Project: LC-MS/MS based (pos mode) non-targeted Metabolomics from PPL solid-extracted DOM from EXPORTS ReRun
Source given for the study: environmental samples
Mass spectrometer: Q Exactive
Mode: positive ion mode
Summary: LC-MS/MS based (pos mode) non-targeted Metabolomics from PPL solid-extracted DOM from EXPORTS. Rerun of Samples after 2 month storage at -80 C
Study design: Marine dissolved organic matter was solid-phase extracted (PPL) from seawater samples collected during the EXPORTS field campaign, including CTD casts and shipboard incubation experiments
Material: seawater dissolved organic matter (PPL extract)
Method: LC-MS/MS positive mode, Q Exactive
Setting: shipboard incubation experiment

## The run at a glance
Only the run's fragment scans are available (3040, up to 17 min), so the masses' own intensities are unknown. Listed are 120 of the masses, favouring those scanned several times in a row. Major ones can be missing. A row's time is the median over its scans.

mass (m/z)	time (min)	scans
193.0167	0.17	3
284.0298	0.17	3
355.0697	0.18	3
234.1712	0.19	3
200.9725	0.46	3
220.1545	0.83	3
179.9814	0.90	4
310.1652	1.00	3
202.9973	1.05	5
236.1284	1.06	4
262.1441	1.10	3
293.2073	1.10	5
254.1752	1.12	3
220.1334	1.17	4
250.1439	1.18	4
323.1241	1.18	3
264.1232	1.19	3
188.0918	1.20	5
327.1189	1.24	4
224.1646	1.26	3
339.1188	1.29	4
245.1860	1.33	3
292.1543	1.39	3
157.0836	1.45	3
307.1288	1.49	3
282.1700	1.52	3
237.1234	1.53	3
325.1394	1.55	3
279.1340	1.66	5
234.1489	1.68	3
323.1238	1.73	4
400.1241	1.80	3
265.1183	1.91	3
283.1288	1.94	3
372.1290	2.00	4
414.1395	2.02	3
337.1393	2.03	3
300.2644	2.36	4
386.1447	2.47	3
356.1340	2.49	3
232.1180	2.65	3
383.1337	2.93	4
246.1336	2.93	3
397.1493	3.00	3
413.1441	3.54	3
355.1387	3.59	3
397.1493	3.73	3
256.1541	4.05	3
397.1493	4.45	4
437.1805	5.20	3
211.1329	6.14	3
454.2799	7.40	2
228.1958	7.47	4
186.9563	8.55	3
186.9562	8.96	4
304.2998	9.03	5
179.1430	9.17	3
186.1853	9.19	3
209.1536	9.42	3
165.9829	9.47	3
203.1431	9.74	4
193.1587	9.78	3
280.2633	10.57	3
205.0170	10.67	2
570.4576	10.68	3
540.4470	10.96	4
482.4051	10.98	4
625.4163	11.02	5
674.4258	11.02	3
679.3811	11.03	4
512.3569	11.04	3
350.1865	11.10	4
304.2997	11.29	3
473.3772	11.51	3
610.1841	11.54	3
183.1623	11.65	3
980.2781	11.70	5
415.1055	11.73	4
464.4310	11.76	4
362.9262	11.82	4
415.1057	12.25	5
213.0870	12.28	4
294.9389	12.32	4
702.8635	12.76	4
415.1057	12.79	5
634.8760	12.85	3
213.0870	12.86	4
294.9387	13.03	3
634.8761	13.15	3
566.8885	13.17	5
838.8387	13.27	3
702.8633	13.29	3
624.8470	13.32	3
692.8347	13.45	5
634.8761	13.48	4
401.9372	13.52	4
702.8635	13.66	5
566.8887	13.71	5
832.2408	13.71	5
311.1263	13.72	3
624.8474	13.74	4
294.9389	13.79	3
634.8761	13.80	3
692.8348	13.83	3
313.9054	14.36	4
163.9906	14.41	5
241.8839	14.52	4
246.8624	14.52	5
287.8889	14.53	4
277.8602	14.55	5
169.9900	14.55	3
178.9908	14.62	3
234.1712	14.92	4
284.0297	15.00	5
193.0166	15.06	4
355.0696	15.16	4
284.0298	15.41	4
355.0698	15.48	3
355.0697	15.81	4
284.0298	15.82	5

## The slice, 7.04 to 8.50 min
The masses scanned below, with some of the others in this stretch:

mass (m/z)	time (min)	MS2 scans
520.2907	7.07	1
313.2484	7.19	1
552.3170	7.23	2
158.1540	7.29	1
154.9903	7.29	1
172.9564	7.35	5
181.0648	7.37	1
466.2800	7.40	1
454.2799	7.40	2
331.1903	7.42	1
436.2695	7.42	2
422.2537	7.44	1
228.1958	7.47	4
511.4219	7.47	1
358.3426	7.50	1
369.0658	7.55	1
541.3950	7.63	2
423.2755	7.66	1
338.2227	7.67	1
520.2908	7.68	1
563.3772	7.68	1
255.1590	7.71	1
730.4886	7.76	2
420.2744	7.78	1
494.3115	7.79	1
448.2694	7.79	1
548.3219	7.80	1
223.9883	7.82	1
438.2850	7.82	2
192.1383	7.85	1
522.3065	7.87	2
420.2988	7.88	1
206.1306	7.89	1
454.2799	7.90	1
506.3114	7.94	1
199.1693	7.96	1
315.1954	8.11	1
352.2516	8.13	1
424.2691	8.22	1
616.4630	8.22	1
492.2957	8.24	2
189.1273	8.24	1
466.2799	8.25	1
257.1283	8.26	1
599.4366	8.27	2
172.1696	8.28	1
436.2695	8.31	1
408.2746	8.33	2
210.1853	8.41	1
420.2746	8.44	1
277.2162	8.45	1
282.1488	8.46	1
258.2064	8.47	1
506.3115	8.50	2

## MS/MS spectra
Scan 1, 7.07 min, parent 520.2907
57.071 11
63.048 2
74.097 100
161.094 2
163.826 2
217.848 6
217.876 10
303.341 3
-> Small ions: 74.097 C4H12N+. Ranked ion formulas (unconfirmed): C28H42NO8+ 0.26. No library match.

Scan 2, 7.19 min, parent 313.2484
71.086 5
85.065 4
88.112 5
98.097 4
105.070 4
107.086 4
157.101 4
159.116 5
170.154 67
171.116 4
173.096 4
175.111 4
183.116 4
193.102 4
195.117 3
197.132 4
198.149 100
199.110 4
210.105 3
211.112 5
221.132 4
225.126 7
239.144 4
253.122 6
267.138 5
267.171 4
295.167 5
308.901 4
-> Ranked ion formulas (unconfirmed): C17H33N2O3+ 0.57. If right, neutral C17H32N2O3, [M+H]+. Assuming C17H33N2O3+: fragment formulas: 198.149 C11H20NO2+, 170.154 C10H20NO+, 159.116 C12H15+, 157.101 C12H13+, 88.112 C5H14N+, 85.065 C5H9O+, 71.086 C5H11+. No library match.

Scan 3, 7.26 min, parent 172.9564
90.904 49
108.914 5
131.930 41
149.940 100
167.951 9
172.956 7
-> Likely inorganic or metal-containing ion.

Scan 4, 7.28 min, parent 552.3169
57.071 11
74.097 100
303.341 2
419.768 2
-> Small ions: 74.097 C4H12N+. Ranked ion formulas (unconfirmed): C29H46NO9+ 0.44. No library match.

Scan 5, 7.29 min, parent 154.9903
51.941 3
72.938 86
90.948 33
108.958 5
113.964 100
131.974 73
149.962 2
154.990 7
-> Likely inorganic or metal-containing ion.

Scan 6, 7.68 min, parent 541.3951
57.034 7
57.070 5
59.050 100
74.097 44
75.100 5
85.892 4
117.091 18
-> [M+H]+ of C27H56O10, probably PPG (9), CC(O)COC(C)COC(C)COC(C)COC(C)COC(C)COC(C)COC(C)COC(C)CO. Class: Organooxygen compounds.
Candidates for C27H56O10 [M+H]+, with the chance of each: PPG (9), CC(O)COC(C)COC(C)COC(C)COC(C)COC(C)COC(C)COC(C)COC(C)CO: 72% | none of these: 28%
Assigned peaks: 117.091 = C6H13O2+ | 59.050 = C3H7O+ | 57.070 = C4H9+ | 57.034 = C3H5O+

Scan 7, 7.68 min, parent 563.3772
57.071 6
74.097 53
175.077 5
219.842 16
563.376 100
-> Appears at about the same time as scan 6, and together they fit one molecule, C27H56O10, as [M+H]+ there and [M+Na]+ here. So this ion is probably C27H56NaO10+.

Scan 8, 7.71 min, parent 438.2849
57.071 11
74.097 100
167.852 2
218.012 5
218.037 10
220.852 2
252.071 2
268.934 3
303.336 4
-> Tentative composition C24H40NO6+. This scan alone may not settle the call.
Assigned peaks: 74.097 = C4H12N+ | 57.071 = C4H9+

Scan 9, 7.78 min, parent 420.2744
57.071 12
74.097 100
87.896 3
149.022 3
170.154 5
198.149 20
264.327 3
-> Tentative composition C24H38NO5+. Another ion of the same compound would help confirm this.
Assigned peaks: 198.149 = C11H20NO2+ | 170.154 = C10H20NO+ | 74.097 = C4H12N+ | 57.071 = C4H9+

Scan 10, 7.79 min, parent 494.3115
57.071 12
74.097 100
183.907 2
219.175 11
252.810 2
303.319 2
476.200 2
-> Tentative composition C27H44NO7+. Another ion of the same compound would help confirm this.
Assigned peaks: 219.175 = C15H23O+ | 74.097 = C4H12N+ | 57.071 = C4H9+

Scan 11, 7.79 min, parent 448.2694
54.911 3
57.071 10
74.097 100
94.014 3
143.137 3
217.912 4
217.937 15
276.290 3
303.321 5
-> Small ions: 74.097 C4H12N+. Ranked ion formulas (unconfirmed): C25H38NO6+ 0.32. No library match.

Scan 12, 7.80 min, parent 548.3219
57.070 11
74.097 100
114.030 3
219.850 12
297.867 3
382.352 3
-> Small ions: 74.097 C4H12N+, 57.070 C4H9+. Ranked ion formulas (unconfirmed): C30H46NO8+ 0.37. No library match.

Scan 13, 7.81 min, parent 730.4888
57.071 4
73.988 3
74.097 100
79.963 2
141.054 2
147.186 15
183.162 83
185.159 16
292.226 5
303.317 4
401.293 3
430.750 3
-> Small ions: 74.097 C4H12N+. Ranked ion formulas (unconfirmed): C42H68NO9+ 0.50. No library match.

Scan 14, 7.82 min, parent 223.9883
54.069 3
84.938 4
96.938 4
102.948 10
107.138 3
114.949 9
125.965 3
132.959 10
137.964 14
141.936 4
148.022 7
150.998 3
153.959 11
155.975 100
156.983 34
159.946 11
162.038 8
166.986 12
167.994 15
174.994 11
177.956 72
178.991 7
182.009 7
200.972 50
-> Likely inorganic or metal-containing ion.

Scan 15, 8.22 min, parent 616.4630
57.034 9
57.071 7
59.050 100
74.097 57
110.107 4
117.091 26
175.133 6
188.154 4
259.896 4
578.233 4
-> Composition C30H66NO11+; not identified further. Class: Organooxygen compounds.
Assigned peaks: 175.133 = C9H19O3+ | 117.091 = C6H13O2+ | 59.050 = C3H7O+ | 57.071 = C4H9+ | 57.034 = C3H5O+

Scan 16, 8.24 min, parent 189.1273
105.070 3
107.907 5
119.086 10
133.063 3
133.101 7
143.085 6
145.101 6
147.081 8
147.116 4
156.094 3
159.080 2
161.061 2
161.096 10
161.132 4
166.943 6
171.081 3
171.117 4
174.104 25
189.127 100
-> Composition C13H17O+; not identified further.
Assigned peaks: 189.127 = precursor | 174.104 = C12H14O+• | 171.117 = C13H15+ (loss of H2O) | 161.096 = C11H13O+ (loss of C2H4) | 159.080 = C11H11O+ (loss of C2H6) | 156.094 = C12H12+• | 147.116 = C11H15+ (loss of C2H2O) | 147.081 = C10H11O+ (loss of C3H6) | 145.101 = C11H13+ (loss of C2H4O) | 143.085 = C11H11+ (loss of C2H6O) | 133.101 = C10H13+ (loss of C3H4O) | 119.086 = C9H11+ (loss of C4H6O) | 105.070 = C8H9+ (loss of C5H8O)

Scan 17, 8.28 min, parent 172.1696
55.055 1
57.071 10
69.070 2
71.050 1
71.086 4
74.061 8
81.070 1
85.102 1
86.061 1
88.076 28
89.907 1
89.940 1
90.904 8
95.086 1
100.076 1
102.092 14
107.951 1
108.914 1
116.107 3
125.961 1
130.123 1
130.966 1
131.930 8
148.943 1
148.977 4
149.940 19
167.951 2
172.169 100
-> C10H22NO+; most likely C10H21NO as [M+H]+. No structure assigned.
Candidates for C10H21NO [M+H]+, with the chance of each: Decanamide, CCCCCCCCCC(N)=O: 49% | none of these: 51%
Assigned peaks: 172.169 = precursor | 116.107 = C6H14NO+ (loss of C4H8) | 102.092 = C5H12NO+ (loss of C5H10) | 100.076 = C5H10NO+ (loss of C5H12) | 88.076 = C4H10NO+ (loss of C6H12) | 85.102 = C6H13+ (loss of C4H9NO) | 74.061 = C3H8NO+ (loss of C7H14) | 71.086 = C5H11+ | 71.050 = C4H7O+ | 69.070 = C5H9+ | 57.071 = C4H9+

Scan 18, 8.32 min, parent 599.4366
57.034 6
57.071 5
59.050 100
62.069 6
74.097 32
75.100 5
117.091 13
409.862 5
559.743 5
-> [M+H]+ of C30H62O11; probably PPG (10), CC(O)COC(C)COC(C)COC(C)COC(C)COC(C)COC(C)COC(C)COC(C)COC(C)CO or a near isomer. Class: Organooxygen compounds.
Candidates for C30H62O11 [M+H]+, with the chance of each: PPG (10), CC(O)COC(C)COC(C)COC(C)COC(C)COC(C)COC(C)COC(C)COC(C)COC(C)CO: 45% | CC(O)COC(C)COC(C)COC(C)COC(C)COCC(C)OCC(C)OCC(C)OCC(C)OCC(C)O: 11% | none of these: 44%
Assigned peaks: 117.091 = C6H13O2+ | 59.050 = C3H7O+ | 57.071 = C4H9+ | 57.034 = C3H5O+

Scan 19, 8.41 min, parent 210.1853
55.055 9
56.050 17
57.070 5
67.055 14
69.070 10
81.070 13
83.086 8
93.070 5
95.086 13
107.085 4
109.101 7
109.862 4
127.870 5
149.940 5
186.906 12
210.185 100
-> Composition C13H24NO+; not identified further.
Assigned peaks: 210.185 = precursor | 109.101 = C8H13+ | 107.085 = C8H11+ | 95.086 = C7H11+ | 93.070 = C7H9+ | 83.086 = C6H11+ | 81.070 = C6H9+ | 69.070 = C5H9+ | 67.055 = C5H7+ | 57.070 = C4H9+ | 56.050 = C3H6N+ | 55.055 = C4H7+

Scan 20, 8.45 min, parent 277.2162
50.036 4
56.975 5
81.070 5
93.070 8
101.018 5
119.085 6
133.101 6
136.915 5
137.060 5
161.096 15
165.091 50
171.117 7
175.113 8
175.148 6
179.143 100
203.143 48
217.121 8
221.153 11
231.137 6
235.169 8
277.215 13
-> Composition C18H29O2+; not identified further.
Assigned peaks: 277.215 = precursor | 235.169 = C15H23O2+ (loss of C3H6) | 203.143 = C14H19O+ (loss of C4H10O) | 179.143 = C12H19O+ (loss of C6H10O) | 175.148 = C13H19+ | 175.113 = C12H15O+ | 165.091 = C10H13O2+ | 161.096 = C11H13O+ | 137.060 = C8H9O2+ | 133.101 = C10H13+ | 119.085 = C9H11+ | 93.070 = C7H9+ | 81.070 = C6H9+

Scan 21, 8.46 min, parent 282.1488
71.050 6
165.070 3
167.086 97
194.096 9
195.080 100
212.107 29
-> C18H20NO2+; most likely C18H19NO2 as [M+H]+. No structure assigned.
Candidates for C18H19NO2 [M+H]+, with the chance of each: CCCC(=O)NC(C(=O)c1ccccc1)c1ccccc1 (in silico): 7% | 2-methyl-N-(2-oxo-1,2-diphenylethyl)propanamide, CC(C)C(=O)NC(C(=O)c1ccccc1)c1ccccc1: 5% | none of these: 88%
Assigned peaks: 212.107 = C14H14NO+ (loss of C4H6O) | 195.080 = C14H11O+ (loss of C4H9NO) | 194.096 = C14H12N+ (loss of C4H8O2) | 167.086 = C13H11+ | 71.050 = C4H7O+

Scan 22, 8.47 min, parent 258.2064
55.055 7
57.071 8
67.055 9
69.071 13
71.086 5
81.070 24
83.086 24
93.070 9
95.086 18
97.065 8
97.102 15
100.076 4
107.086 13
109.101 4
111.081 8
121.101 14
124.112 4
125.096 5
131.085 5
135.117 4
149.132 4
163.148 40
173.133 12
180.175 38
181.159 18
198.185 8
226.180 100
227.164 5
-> C14H28NO3+; most likely C14H27NO3 as [M+H]+. No structure assigned.
Candidates for C14H27NO3 [M+H]+, with the chance of each: COC(=O)CCCCCCCCCCCC(N)=O (in silico): 9% | 14-amino-14-oxotetradecanoic acid, NC(=O)CCCCCCCCCCCCC(=O)O (in silico): 3% | none of these: 88%
Assigned peaks: 227.164 = C13H23O3+ (loss of CH5N) | 226.180 = C13H24NO2+ (loss of CH4O) | 198.185 = C12H24NO+ (loss of C2H4O2) | 181.159 = C12H21O+ (loss of C2H7NO2) | 180.175 = C12H22N+ (loss of C2H6O3) | 173.133 = C13H17+ | 163.148 = C12H19+ | 135.117 = C10H15+ | 131.085 = C10H11+ | 125.096 = C8H13O+ | 124.112 = C8H14N+ | 121.101 = C9H13+ | 111.081 = C7H11O+ | 109.101 = C8H13+ | 107.086 = C8H11+ | 97.102 = C7H13+ | 97.065 = C6H9O+ | 95.086 = C7H11+ | 93.070 = C7H9+ | 83.086 = C6H11+ | 81.070 = C6H9+ | 71.086 = C5H11+ | 69.071 = C5H9+ | 67.055 = C5H7+ | 57.071 = C4H9+ | 55.055 = C4H7+

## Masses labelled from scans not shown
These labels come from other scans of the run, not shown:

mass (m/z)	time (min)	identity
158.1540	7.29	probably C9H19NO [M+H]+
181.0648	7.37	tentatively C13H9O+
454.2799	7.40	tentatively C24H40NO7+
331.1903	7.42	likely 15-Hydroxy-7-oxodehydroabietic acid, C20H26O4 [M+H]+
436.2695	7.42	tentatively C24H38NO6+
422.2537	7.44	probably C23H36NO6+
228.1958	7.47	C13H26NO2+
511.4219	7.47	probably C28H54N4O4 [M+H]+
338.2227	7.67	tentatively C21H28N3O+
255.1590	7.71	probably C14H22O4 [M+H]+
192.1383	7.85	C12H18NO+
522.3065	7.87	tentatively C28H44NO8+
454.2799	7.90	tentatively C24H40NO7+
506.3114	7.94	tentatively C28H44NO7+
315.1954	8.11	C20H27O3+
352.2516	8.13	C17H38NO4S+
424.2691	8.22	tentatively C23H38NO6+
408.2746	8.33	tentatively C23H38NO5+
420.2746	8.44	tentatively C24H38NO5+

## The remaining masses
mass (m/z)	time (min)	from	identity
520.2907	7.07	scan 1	unassigned
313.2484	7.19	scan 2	unassigned
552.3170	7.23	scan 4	unassigned
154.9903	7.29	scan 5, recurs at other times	probably an inorganic or metal-containing ion (perhaps background, or a peak's tail)
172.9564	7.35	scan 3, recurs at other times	probably an inorganic or metal-containing ion (perhaps background, or a peak's tail)
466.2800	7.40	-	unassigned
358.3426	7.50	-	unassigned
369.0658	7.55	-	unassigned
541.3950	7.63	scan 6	likely PPG (9), C27H56O10 [M+H]+, usually a lab contaminant
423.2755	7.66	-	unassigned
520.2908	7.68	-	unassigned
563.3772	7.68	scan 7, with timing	probably [M+Na]+ of the molecule that gives 541.3950 (likely PPG (9)), usually a lab contaminant
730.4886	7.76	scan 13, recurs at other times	unassigned (perhaps background, or a peak's tail)
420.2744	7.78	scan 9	tentatively C24H38NO5+
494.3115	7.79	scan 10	tentatively C27H44NO7+
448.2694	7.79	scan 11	unassigned
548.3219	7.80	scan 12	unassigned
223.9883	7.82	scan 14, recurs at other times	probably an inorganic or metal-containing ion (perhaps background, or a peak's tail)
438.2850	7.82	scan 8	tentatively C24H40NO6+
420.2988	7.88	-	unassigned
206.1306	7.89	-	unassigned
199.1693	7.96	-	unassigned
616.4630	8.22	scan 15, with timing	probably [M+NH4]+ of the molecule that gives 599.4366 (likely PPG (10) or an isomer), usually a lab contaminant
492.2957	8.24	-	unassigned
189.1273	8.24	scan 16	C13H17O+
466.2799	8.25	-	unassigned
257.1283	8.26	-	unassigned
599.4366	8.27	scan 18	likely PPG (10) or an isomer, C30H62O11 [M+H]+, usually a lab contaminant
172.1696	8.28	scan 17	probably C10H21NO [M+H]+
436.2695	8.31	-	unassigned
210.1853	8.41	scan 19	C13H24NO+
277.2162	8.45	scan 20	C18H29O2+
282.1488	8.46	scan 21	probably C18H19NO2 [M+H]+
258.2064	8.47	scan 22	probably C14H27NO3 [M+H]+
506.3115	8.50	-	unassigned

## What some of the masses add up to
- At 7.63 min, 2 masses probably come from one molecule, likely PPG (9) (C27H56O10), usually a lab contaminant: 541.3950 [M+H]+ and 563.3772 [M+Na]+.
- At 8.27 min, 2 masses probably come from one molecule, likely PPG (10) or an isomer (C30H62O11), usually a lab contaminant: 599.4366 [M+H]+ and 616.4630 [M+NH4]+.